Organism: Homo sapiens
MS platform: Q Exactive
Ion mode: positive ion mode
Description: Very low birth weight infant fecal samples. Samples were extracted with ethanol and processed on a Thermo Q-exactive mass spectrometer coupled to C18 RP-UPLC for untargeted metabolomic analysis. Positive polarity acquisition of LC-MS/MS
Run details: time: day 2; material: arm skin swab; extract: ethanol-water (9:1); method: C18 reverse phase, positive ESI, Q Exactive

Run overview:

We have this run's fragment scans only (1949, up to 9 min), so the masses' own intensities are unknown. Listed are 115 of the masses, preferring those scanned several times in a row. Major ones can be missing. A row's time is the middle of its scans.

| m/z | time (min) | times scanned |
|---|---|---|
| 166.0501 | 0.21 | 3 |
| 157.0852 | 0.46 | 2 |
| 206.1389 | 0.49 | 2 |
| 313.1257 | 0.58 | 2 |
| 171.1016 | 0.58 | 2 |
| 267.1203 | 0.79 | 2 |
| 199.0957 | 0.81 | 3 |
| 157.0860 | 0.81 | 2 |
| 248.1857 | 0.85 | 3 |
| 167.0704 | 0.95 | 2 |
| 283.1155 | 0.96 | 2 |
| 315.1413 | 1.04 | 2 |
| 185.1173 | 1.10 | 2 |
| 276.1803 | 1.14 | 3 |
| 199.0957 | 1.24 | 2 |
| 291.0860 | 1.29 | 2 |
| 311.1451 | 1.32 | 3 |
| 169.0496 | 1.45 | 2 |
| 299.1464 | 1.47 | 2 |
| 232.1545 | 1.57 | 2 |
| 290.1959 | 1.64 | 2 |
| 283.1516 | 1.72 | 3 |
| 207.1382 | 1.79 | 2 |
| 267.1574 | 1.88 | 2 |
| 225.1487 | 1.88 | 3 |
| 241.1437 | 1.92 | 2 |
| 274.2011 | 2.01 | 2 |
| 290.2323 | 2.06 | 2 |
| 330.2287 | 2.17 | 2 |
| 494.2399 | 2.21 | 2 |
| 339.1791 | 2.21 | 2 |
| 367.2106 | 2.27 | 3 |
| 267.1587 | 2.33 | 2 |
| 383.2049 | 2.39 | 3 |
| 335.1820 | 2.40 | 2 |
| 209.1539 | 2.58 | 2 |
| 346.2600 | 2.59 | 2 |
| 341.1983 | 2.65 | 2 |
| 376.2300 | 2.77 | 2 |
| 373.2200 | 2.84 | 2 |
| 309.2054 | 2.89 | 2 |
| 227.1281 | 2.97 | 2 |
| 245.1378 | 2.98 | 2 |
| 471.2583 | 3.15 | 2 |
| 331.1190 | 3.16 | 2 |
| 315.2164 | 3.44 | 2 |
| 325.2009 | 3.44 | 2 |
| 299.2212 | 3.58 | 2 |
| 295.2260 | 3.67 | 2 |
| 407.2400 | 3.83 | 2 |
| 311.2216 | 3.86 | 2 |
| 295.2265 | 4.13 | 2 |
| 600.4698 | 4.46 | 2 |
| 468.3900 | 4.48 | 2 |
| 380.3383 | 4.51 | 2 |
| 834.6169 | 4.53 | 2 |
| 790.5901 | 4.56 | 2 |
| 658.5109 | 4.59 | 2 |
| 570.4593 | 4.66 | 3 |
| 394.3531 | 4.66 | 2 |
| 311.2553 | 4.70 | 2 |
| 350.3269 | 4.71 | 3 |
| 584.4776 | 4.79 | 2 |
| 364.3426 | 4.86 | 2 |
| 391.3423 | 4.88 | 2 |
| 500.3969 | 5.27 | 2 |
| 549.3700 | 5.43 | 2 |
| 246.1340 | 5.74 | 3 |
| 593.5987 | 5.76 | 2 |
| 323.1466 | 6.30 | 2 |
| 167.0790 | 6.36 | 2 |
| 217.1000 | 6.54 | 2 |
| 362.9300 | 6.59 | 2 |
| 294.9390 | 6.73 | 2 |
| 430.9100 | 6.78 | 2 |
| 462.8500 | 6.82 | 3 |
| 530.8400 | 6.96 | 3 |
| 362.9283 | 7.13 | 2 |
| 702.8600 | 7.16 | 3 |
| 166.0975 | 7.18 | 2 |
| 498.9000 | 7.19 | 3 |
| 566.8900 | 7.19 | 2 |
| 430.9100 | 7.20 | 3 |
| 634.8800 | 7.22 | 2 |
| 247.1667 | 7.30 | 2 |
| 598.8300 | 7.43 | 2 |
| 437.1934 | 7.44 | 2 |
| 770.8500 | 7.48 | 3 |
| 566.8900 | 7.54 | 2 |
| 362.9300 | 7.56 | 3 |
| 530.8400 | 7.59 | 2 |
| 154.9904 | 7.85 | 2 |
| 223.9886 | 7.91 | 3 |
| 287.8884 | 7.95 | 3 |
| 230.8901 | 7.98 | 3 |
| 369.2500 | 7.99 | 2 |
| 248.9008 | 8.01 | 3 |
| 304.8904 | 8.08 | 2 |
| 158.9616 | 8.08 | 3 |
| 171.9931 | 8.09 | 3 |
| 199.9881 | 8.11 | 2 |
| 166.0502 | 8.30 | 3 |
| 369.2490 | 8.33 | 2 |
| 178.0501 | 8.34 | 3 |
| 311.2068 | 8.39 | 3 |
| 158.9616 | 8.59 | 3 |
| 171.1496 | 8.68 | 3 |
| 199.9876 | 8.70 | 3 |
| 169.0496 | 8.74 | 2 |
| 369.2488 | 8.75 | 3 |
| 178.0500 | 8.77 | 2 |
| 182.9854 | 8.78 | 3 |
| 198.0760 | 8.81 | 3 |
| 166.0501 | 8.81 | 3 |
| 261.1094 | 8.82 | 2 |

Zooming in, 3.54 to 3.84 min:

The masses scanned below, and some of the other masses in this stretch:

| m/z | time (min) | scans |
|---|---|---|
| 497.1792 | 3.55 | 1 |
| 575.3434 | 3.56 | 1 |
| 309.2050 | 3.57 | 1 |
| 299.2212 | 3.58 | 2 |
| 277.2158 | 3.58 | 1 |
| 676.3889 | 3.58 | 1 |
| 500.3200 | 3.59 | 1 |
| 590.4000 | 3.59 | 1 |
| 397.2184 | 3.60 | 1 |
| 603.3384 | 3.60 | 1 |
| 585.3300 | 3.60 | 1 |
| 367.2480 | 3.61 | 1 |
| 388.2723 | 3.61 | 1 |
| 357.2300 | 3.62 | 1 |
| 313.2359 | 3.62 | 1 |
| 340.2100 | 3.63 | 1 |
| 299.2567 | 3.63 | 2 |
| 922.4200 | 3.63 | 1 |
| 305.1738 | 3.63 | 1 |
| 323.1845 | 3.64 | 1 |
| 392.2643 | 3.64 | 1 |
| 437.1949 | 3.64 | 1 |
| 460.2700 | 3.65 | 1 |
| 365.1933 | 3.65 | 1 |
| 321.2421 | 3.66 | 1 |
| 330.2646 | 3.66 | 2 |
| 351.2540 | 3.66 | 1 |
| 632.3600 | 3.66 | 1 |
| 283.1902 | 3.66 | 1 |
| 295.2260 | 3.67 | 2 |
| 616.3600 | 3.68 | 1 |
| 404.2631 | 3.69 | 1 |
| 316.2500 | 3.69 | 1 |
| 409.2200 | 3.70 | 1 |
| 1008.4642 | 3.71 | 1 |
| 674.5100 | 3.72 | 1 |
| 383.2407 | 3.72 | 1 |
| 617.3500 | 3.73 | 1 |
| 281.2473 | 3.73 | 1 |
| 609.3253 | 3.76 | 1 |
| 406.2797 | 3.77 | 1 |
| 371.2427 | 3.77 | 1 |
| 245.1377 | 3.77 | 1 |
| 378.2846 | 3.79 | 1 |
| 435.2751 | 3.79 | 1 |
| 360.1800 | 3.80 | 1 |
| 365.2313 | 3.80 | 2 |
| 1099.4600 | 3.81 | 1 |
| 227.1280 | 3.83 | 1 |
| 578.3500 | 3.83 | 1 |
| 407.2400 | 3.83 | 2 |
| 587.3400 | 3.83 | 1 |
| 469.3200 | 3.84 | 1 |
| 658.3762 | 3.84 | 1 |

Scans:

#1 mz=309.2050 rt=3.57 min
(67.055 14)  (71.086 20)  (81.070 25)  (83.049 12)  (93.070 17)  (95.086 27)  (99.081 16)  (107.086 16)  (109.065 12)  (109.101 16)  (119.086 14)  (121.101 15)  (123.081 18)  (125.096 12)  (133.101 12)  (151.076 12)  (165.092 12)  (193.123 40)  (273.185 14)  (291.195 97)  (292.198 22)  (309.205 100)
A weak lead: FA 18:4;O2, C18H28O4, [M+H]+.
Peaks:
  67.055 = C5H7+
  71.086 = C5H11+
  81.070 = C6H9+
  83.049 = C5H7O+
  93.070 = C7H9+
  95.086 = C7H11+
  99.081 = C6H11O+
  107.086 = C8H11+
  109.065 = C7H9O+
  109.101 = C8H13+
  119.086 = C9H11+
  133.101 = C10H13+
  151.076 = C9H11O2+
  165.092 = C10H13O2+
  193.123 = C12H17O2+
  273.185 = C18H25O2+ loss of 2 H2O
  291.195 = C18H27O3+ loss of H2O
  309.205 = C18H29O4+ precursor

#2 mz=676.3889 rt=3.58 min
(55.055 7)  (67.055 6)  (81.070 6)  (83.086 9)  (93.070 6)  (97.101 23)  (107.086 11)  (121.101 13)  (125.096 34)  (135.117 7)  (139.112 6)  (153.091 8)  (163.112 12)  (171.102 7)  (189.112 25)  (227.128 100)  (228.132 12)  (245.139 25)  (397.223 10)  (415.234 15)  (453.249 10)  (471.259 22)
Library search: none. Formula candidates: C33H58NO13+ 0.15. Low-mass fragments fit 135.117 C10H15+, 107.086 C8H11+, 97.101 C7H13+, 93.070 C7H9+, 83.086 C6H11+, 81.070 C6H9+, 67.055 C5H7+, 55.055 C4H7+.

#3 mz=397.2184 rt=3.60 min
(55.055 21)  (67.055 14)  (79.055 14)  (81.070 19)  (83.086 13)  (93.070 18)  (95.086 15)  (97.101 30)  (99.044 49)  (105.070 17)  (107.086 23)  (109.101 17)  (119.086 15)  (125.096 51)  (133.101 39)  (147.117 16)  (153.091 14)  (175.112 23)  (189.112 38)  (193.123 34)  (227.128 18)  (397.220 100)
Tentative composition C19H34NaO7+. This ion alone may not settle the call.
Peaks:
  55.055 = C4H7+
  67.055 = C5H7+
  79.055 = C6H7+
  81.070 = C6H9+
  83.086 = C6H11+
  93.070 = C7H9+
  95.086 = C7H11+
  97.101 = C7H13+
  99.044 = C5H7O2+
  105.070 = C8H9+
  107.086 = C8H11+
  109.101 = C8H13+
  119.086 = C9H11+
  133.101 = C10H13+
  147.117 = C11H15+
  153.091 = C9H13O2+
  175.112 = C12H15O+
  189.112 = C9H17O4+
  193.123 = C12H17O2+
  227.128 = C12H19O4+
  397.220 = C19H34NaO7+ precursor

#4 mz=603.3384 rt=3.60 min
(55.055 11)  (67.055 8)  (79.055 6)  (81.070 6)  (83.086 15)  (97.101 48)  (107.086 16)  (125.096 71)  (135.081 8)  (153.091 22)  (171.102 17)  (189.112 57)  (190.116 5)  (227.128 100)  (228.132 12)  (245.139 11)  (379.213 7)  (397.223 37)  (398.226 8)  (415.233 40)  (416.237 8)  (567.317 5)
Tentative composition C30H51O12+.
Peaks:
  55.055 = C4H7+
  67.055 = C5H7+
  79.055 = C6H7+
  81.070 = C6H9+
  83.086 = C6H11+
  97.101 = C7H13+
  107.086 = C8H11+
  153.091 = C9H13O2+
  171.102 = C9H15O3+
  189.112 = C9H17O4+
  227.128 = C12H19O4+
  245.139 = C12H21O5+
  379.213 = C21H31O6+
  397.223 = C21H33O7+
  415.233 = C21H35O8+
  567.317 = C30H47O10+ loss of 2 H2O

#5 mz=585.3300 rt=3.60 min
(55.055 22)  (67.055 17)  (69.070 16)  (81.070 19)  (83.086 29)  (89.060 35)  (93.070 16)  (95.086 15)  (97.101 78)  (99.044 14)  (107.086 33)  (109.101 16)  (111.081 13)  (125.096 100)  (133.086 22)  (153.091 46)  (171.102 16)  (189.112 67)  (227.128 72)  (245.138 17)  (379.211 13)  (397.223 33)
Tentative composition C30H49O11+.
Peaks:
  55.055 = C4H7+
  67.055 = C5H7+
  69.070 = C5H9+
  81.070 = C6H9+
  83.086 = C6H11+
  89.060 = C4H9O2+
  93.070 = C7H9+
  95.086 = C7H11+
  97.101 = C7H13+
  99.044 = C5H7O2+
  107.086 = C8H11+
  109.101 = C8H13+
  111.081 = C7H11O+
  133.086 = C6H13O3+
  153.091 = C9H13O2+
  171.102 = C9H15O3+
  189.112 = C9H17O4+
  227.128 = C12H19O4+
  245.138 = C12H21O5+
  379.211 = C21H31O6+
  397.223 = C21H33O7+

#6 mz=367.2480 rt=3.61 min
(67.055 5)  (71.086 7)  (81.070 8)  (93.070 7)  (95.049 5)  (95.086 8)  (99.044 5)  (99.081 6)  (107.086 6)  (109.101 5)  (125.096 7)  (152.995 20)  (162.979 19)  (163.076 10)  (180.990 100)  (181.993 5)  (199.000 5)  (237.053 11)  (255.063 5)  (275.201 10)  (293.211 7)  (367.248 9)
Tentative composition C21H35O5+. A better scan would help confirm this. Much of the strong signal is not assigned to this ion.

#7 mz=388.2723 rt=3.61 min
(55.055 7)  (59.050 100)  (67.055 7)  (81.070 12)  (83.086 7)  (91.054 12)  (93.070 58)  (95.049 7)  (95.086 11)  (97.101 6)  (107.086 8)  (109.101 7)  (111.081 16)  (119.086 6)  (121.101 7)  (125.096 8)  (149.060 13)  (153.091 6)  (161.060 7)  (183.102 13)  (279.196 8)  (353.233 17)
Likely formula C20H34O6 ([M+NH4]+, ion C20H38NO6+).
Peaks:
  55.055 = C4H7+
  59.050 = C3H7O+
  67.055 = C5H7+
  81.070 = C6H9+
  83.086 = C6H11+
  91.054 = C7H7+
  93.070 = C7H9+
  95.049 = C6H7O+
  95.086 = C7H11+
  97.101 = C7H13+
  107.086 = C8H11+
  109.101 = C8H13+
  111.081 = C7H11O+
  119.086 = C9H11+
  149.060 = C9H9O2+
  153.091 = C9H13O2+
  161.060 = C10H9O2+
  183.102 = C10H15O3+
  279.196 = C17H27O3+
  353.233 = C20H33O5+ loss of H2O + NH3

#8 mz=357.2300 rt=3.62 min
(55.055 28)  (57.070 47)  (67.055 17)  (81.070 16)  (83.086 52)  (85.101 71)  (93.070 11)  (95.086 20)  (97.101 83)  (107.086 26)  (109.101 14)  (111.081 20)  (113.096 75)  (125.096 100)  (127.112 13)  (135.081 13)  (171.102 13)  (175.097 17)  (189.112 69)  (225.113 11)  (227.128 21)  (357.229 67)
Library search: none. Formula candidates: C19H33O6+ 0.28. Low-mass fragments fit 109.101 C8H13+, 107.086 C8H11+, 97.101 C7H13+, 95.086 C7H11+, 93.070 C7H9+, 85.101 C6H13+, 83.086 C6H11+, 81.070 C6H9+, 67.055 C5H7+, 57.070 C4H9+, 55.055 C4H7+.

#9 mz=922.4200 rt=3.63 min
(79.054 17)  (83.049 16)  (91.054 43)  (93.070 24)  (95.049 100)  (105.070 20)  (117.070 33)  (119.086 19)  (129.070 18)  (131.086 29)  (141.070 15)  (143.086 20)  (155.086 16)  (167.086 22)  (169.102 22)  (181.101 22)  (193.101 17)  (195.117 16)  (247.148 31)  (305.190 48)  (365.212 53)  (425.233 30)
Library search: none. Formula: undetermined. Low-mass fragments fit 169.102 C13H13+, 155.086 C12H11+, 143.086 C11H11+, 141.070 C11H9+, 131.086 C10H11+, 129.070 C10H9+, 119.086 C9H11+, 117.070 C9H9+, 105.070 C8H9+, 93.070 C7H9+, 91.054 C7H7+, 79.054 C6H7+. Often a marker: 91.054 (benzyl or tropylium); isomers are possible.

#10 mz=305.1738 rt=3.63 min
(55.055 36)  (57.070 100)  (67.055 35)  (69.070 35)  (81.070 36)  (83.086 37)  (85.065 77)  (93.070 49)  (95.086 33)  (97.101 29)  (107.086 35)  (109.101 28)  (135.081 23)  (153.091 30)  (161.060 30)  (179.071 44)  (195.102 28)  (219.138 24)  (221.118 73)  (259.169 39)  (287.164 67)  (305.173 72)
Tentative composition C16H26NaO4+. This ion alone may not settle the call.
Peaks:
  55.055 = C4H7+
  57.070 = C4H9+
  67.055 = C5H7+
  69.070 = C5H9+
  81.070 = C6H9+
  83.086 = C6H11+
  85.065 = C5H9O+
  93.070 = C7H9+
  95.086 = C7H11+
  97.101 = C7H13+
  107.086 = C8H11+
  109.101 = C8H13+
  153.091 = C9H13O2+
  161.060 = C10H9O2+
  179.071 = C10H11O3+
  195.102 = C11H15O3+
  219.138 = C14H19O2+
  221.118 = C13H17O3+
  287.164 = C16H24NaO3+ loss of H2O
  305.173 = C16H26NaO4+ precursor

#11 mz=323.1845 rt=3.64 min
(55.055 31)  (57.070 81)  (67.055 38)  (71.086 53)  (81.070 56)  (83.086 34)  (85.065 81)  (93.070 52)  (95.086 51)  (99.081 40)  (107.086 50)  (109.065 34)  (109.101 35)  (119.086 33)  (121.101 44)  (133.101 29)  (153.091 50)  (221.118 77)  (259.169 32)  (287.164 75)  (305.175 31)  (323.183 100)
Ion formula C18H27O5+; adduct and structure open. This ion alone may not settle the call.
Peaks:
  55.055 = C4H7+
  57.070 = C4H9+
  67.055 = C5H7+
  71.086 = C5H11+
  81.070 = C6H9+
  83.086 = C6H11+
  85.065 = C5H9O+
  93.070 = C7H9+
  95.086 = C7H11+
  99.081 = C6H11O+
  107.086 = C8H11+
  109.065 = C7H9O+
  109.101 = C8H13+
  119.086 = C9H11+
  133.101 = C10H13+
  153.091 = C9H13O2+
  221.118 = C13H17O3+
  259.169 = C17H23O2+ loss of CH2O2 + H2O
  287.164 = C18H23O3+ loss of 2 H2O
  305.175 = C18H25O4+ loss of H2O
  323.183 = C18H27O5+ precursor

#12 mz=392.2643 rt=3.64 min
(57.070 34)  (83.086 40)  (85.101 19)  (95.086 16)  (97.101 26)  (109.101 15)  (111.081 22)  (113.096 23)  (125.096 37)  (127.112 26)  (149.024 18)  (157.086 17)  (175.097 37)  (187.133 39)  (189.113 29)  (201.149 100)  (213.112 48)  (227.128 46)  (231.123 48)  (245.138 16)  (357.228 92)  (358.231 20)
Tentative composition C19H38NO7+.
Peaks:
  57.070 = C4H9+
  83.086 = C6H11+
  85.101 = C6H13+
  95.086 = C7H11+
  97.101 = C7H13+
  109.101 = C8H13+
  111.081 = C7H11O+
  113.096 = C7H13O+
  127.112 = C8H15O+
  149.024 = C8H5O3+
  157.086 = C8H13O3+
  175.097 = C8H15O4+
  187.133 = C10H19O3+
  189.113 = C9H17O4+
  201.149 = C11H21O3+
  213.112 = C11H17O4+
  231.123 = C11H19O5+
  245.138 = C12H21O5+
  357.228 = C19H33O6+ loss of H2O + NH3

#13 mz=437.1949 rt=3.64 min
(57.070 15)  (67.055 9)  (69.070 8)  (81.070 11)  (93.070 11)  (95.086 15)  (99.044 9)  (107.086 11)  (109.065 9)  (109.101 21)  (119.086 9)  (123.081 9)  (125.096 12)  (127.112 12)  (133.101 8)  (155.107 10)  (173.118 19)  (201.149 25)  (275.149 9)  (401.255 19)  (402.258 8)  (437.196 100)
Likely formula C21H34O7 ([M+K]+, ion C21H34KO7+). A better scan would help confirm this.
Peaks:
  57.070 = C4H9+
  67.055 = C5H7+
  69.070 = C5H9+
  81.070 = C6H9+
  93.070 = C7H9+
  95.086 = C7H11+
  99.044 = C5H7O2+
  107.086 = C8H11+
  109.065 = C7H9O+
  109.101 = C8H13+
  119.086 = C9H11+
  127.112 = C8H15O+
  133.101 = C10H13+
  155.107 = C9H15O2+
  173.118 = C9H17O3+
  201.149 = C11H21O3+
  275.149 = C13H23O6+
  437.196 = C21H34KO7+ precursor

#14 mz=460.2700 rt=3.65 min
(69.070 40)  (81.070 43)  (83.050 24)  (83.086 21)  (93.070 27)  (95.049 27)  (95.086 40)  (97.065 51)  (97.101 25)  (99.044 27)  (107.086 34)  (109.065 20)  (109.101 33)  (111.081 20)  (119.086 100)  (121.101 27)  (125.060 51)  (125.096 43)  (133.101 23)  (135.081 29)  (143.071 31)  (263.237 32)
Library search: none. Formula candidates: C26H38NO6+ 0.49. Low-mass fragments fit 133.101 C10H13+, 119.086 C9H11+, 109.101 C8H13+, 107.086 C8H11+, 97.101 C7H13+, 95.086 C7H11+, 93.070 C7H9+, 83.086 C6H11+, 81.070 C6H9+, 69.070 C5H9+.

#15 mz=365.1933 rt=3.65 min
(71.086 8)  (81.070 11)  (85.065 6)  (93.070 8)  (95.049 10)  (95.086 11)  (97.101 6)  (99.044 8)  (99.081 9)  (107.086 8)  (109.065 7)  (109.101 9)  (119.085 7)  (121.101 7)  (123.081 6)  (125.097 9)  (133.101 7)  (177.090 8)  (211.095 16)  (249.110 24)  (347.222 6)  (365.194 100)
Tentative composition C20H29O6+. May be an in-source fragment.
Peaks:
  71.086 = C5H11+
  81.070 = C6H9+
  85.065 = C5H9O+
  93.070 = C7H9+
  95.049 = C6H7O+
  95.086 = C7H11+
  97.101 = C7H13+
  99.044 = C5H7O2+
  99.081 = C6H11O+
  107.086 = C8H11+
  109.065 = C7H9O+
  109.101 = C8H13+
  119.085 = C9H11+
  133.101 = C10H13+
  365.194 = C20H29O6+ precursor

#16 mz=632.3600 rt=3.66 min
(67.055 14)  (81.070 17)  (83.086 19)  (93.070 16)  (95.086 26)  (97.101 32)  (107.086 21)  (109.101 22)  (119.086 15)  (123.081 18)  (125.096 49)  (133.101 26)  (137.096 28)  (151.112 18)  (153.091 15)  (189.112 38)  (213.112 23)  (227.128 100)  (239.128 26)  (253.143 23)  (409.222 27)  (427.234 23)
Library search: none. Formula candidates: C38H50NO7+ 0.11. Low-mass fragments fit 133.101 C10H13+, 119.086 C9H11+, 109.101 C8H13+, 107.086 C8H11+, 97.101 C7H13+, 95.086 C7H11+, 93.070 C7H9+, 83.086 C6H11+, 81.070 C6H9+, 67.055 C5H7+.

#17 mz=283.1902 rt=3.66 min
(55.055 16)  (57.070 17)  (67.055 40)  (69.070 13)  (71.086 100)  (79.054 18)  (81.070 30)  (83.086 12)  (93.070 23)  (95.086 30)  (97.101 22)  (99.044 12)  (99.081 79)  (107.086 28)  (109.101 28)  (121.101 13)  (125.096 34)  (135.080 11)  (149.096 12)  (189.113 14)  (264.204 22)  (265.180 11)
A weak lead: FA 16:3;O2, C16H26O4, [M+H]+.
Peaks:
  55.055 = C4H7+
  57.070 = C4H9+
  67.055 = C5H7+
  69.070 = C5H9+
  71.086 = C5H11+
  79.054 = C6H7+
  81.070 = C6H9+
  83.086 = C6H11+
  93.070 = C7H9+
  95.086 = C7H11+
  97.101 = C7H13+
  99.044 = C5H7O2+
  99.081 = C6H11O+
  107.086 = C8H11+
  109.101 = C8H13+
  149.096 = C10H13O+
  189.113 = C9H17O4+ loss of C7H10
  265.180 = C16H25O3+ loss of H2O

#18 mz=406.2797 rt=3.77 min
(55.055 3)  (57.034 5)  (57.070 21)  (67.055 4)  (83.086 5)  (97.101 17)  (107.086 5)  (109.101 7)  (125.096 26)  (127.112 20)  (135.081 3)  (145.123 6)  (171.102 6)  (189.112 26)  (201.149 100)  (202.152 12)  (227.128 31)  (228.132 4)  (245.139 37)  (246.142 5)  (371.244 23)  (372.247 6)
Tentative composition C20H40NO7+.
Peaks:
  57.034 = C3H5O+
  57.070 = C4H9+
  67.055 = C5H7+
  83.086 = C6H11+
  97.101 = C7H13+
  107.086 = C8H11+
  109.101 = C8H13+
  127.112 = C8H15O+
  145.123 = C8H17O2+
  171.102 = C9H15O3+
  189.112 = C9H17O4+
  201.149 = C11H21O3+
  245.139 = C12H21O5+
  371.244 = C20H35O6+ loss of H2O + NH3

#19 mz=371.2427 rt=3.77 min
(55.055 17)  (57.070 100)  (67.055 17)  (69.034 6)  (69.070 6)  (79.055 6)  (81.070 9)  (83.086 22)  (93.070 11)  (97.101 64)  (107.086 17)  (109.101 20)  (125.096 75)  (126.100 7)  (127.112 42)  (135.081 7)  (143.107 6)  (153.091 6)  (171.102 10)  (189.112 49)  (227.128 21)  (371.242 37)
Tentative composition C20H35O6+.
Peaks:
  55.055 = C4H7+
  57.070 = C4H9+
  67.055 = C5H7+
  69.034 = C4H5O+
  69.070 = C5H9+
  79.055 = C6H7+
  81.070 = C6H9+
  83.086 = C6H11+
  93.070 = C7H9+
  97.101 = C7H13+
  107.086 = C8H11+
  109.101 = C8H13+
  127.112 = C8H15O+
  143.107 = C8H15O2+
  153.091 = C9H13O2+
  171.102 = C9H15O3+
  189.112 = C9H17O4+
  227.128 = C12H19O4+
  371.242 = C20H35O6+ precursor

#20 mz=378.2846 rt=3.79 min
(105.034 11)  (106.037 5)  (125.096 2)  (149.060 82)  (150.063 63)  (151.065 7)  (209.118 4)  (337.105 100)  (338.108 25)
Ion formula C19H40NO6+; adduct and structure open. A better scan would help confirm this. Much of the strong signal is not assigned to this ion.

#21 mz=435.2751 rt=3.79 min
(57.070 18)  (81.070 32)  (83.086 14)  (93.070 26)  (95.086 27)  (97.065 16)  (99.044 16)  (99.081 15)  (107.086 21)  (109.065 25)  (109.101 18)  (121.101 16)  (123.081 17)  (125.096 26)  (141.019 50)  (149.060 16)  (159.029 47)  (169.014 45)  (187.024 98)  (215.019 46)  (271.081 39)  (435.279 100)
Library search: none. Formula candidates: C25H39O6+ 0.46. Low-mass fragments fit 109.101 C8H13+, 107.086 C8H11+, 95.086 C7H11+, 93.070 C7H9+, 83.086 C6H11+, 81.070 C6H9+, 57.070 C4H9+.

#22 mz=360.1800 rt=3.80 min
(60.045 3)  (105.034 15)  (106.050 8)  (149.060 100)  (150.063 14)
Tentative composition C20H26NO5+.
Peaks:
  105.034 = C7H5O+
  106.050 = C3H8NO3+
  149.060 = C9H9O2+

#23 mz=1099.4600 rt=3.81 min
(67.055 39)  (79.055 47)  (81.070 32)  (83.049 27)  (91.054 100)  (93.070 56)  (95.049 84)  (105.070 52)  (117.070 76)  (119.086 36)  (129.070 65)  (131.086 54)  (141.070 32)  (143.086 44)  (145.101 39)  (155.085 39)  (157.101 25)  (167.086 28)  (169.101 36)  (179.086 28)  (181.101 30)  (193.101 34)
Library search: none. Formula: undetermined. Low-mass fragments fit 169.101 C13H13+, 157.101 C12H13+, 145.101 C11H13+, 143.086 C11H11+, 141.070 C11H9+, 131.086 C10H11+, 129.070 C10H9+, 119.086 C9H11+, 117.070 C9H9+, 105.070 C8H9+, 93.070 C7H9+, 91.054 C7H7+, 81.070 C6H9+, 79.055 C6H7+, 67.055 C5H7+. Often a marker: 91.054 (benzyl or tropylium); isomers are possible.

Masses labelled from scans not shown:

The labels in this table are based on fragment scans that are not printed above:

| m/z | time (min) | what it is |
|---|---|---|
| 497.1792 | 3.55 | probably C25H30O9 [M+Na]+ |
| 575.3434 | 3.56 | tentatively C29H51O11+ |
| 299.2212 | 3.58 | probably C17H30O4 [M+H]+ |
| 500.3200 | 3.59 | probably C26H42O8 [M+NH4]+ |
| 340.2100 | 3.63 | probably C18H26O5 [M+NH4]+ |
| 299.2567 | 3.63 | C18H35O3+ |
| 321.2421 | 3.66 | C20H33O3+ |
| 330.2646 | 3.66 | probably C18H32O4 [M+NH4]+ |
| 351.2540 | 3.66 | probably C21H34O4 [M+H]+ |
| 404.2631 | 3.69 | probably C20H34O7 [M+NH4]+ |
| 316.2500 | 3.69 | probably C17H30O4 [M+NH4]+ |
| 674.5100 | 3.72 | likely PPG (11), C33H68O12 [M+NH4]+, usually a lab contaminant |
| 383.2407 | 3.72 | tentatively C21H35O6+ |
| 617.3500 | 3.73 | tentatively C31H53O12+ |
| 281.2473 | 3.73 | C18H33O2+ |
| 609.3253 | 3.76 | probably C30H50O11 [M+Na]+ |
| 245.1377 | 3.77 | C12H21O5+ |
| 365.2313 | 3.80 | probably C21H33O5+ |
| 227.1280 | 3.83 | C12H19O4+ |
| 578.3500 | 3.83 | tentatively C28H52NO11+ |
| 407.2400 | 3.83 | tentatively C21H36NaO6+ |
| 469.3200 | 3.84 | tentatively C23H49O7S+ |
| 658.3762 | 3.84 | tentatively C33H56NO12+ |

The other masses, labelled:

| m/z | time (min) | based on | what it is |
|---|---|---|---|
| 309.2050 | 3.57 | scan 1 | tentatively FA 18:4;O2, C18H28O4 [M+H]+ |
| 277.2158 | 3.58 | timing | probably [M+H-2H2O]+ of the molecule that gives 330.2646 (C18H32O4) |
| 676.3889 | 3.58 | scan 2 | unlabelled |
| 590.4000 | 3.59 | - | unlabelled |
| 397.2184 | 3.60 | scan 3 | tentatively C19H34NaO7+ |
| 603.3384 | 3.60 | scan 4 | tentatively C30H51O12+ |
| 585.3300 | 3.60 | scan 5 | tentatively C30H49O11+ |
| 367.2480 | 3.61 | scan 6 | tentatively C21H35O5+ (the spectrum may be mixed) |
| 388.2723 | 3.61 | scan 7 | probably C20H34O6 [M+NH4]+ |
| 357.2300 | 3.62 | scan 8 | unlabelled |
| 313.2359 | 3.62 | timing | probably [M+H]+ of the molecule that gives 330.2646 (C18H32O4) |
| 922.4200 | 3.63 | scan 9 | unlabelled |
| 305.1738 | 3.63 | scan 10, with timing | probably [M+Na]+ of the molecule that gives 283.1902 (tentatively FA 16:3;O2) |
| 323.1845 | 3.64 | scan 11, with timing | probably [M+H]+ of the molecule that gives 340.2100 (C18H26O5) |
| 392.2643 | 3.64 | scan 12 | tentatively C19H38NO7+ |
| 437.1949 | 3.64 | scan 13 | probably C21H34O7 [M+K]+ |
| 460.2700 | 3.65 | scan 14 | unlabelled |
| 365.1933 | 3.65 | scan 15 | tentatively C20H29O6+ |
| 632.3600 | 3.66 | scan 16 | unlabelled |
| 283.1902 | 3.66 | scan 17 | tentatively FA 16:3;O2, C16H26O4 [M+H]+ |
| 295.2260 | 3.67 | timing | probably [M+H-H2O]+ of the molecule that gives 330.2646 (C18H32O4) |
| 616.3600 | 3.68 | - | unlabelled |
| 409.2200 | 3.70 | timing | probably [M+Na]+ of the molecule that gives 404.2631 (C20H34O7) |
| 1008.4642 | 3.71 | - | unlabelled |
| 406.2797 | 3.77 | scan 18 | tentatively C20H40NO7+ |
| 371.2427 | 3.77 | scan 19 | tentatively C20H35O6+ |
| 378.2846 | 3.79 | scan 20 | probably C19H40NO6+ (the spectrum may be mixed) |
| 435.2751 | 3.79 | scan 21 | unlabelled |
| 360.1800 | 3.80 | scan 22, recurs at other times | tentatively C20H26NO5+ (perhaps background, or a peak's tail) |
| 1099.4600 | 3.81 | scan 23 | unlabelled |
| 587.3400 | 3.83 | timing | probably [M+H]+ of the molecule that gives 609.3253 (C30H50O11) |

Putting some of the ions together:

- At 3.63 min, 2 masses probably come from one molecule, C18H26O5: 340.2100 [M+NH4]+ and 323.1845 [M+H]+.
- At 3.66 min, 4 masses probably come from one molecule, C18H32O4: 330.2646 [M+NH4]+, 313.2359 [M+H]+, 295.2260 [M+H-H2O]+ and 277.2158 [M+H-2H2O]+.
- At 3.66 min, 2 masses probably come from one molecule, tentatively FA 16:3;O2 (C16H26O4): 283.1902 [M+H]+ and 305.1738 [M+Na]+.
- At 3.69 min, 2 masses probably come from one molecule, C20H34O7: 404.2631 [M+NH4]+ and 409.2200 [M+Na]+.
- At 3.76 min, 2 masses probably come from one molecule, C30H50O11: 609.3253 [M+Na]+ and 587.3400 [M+H]+.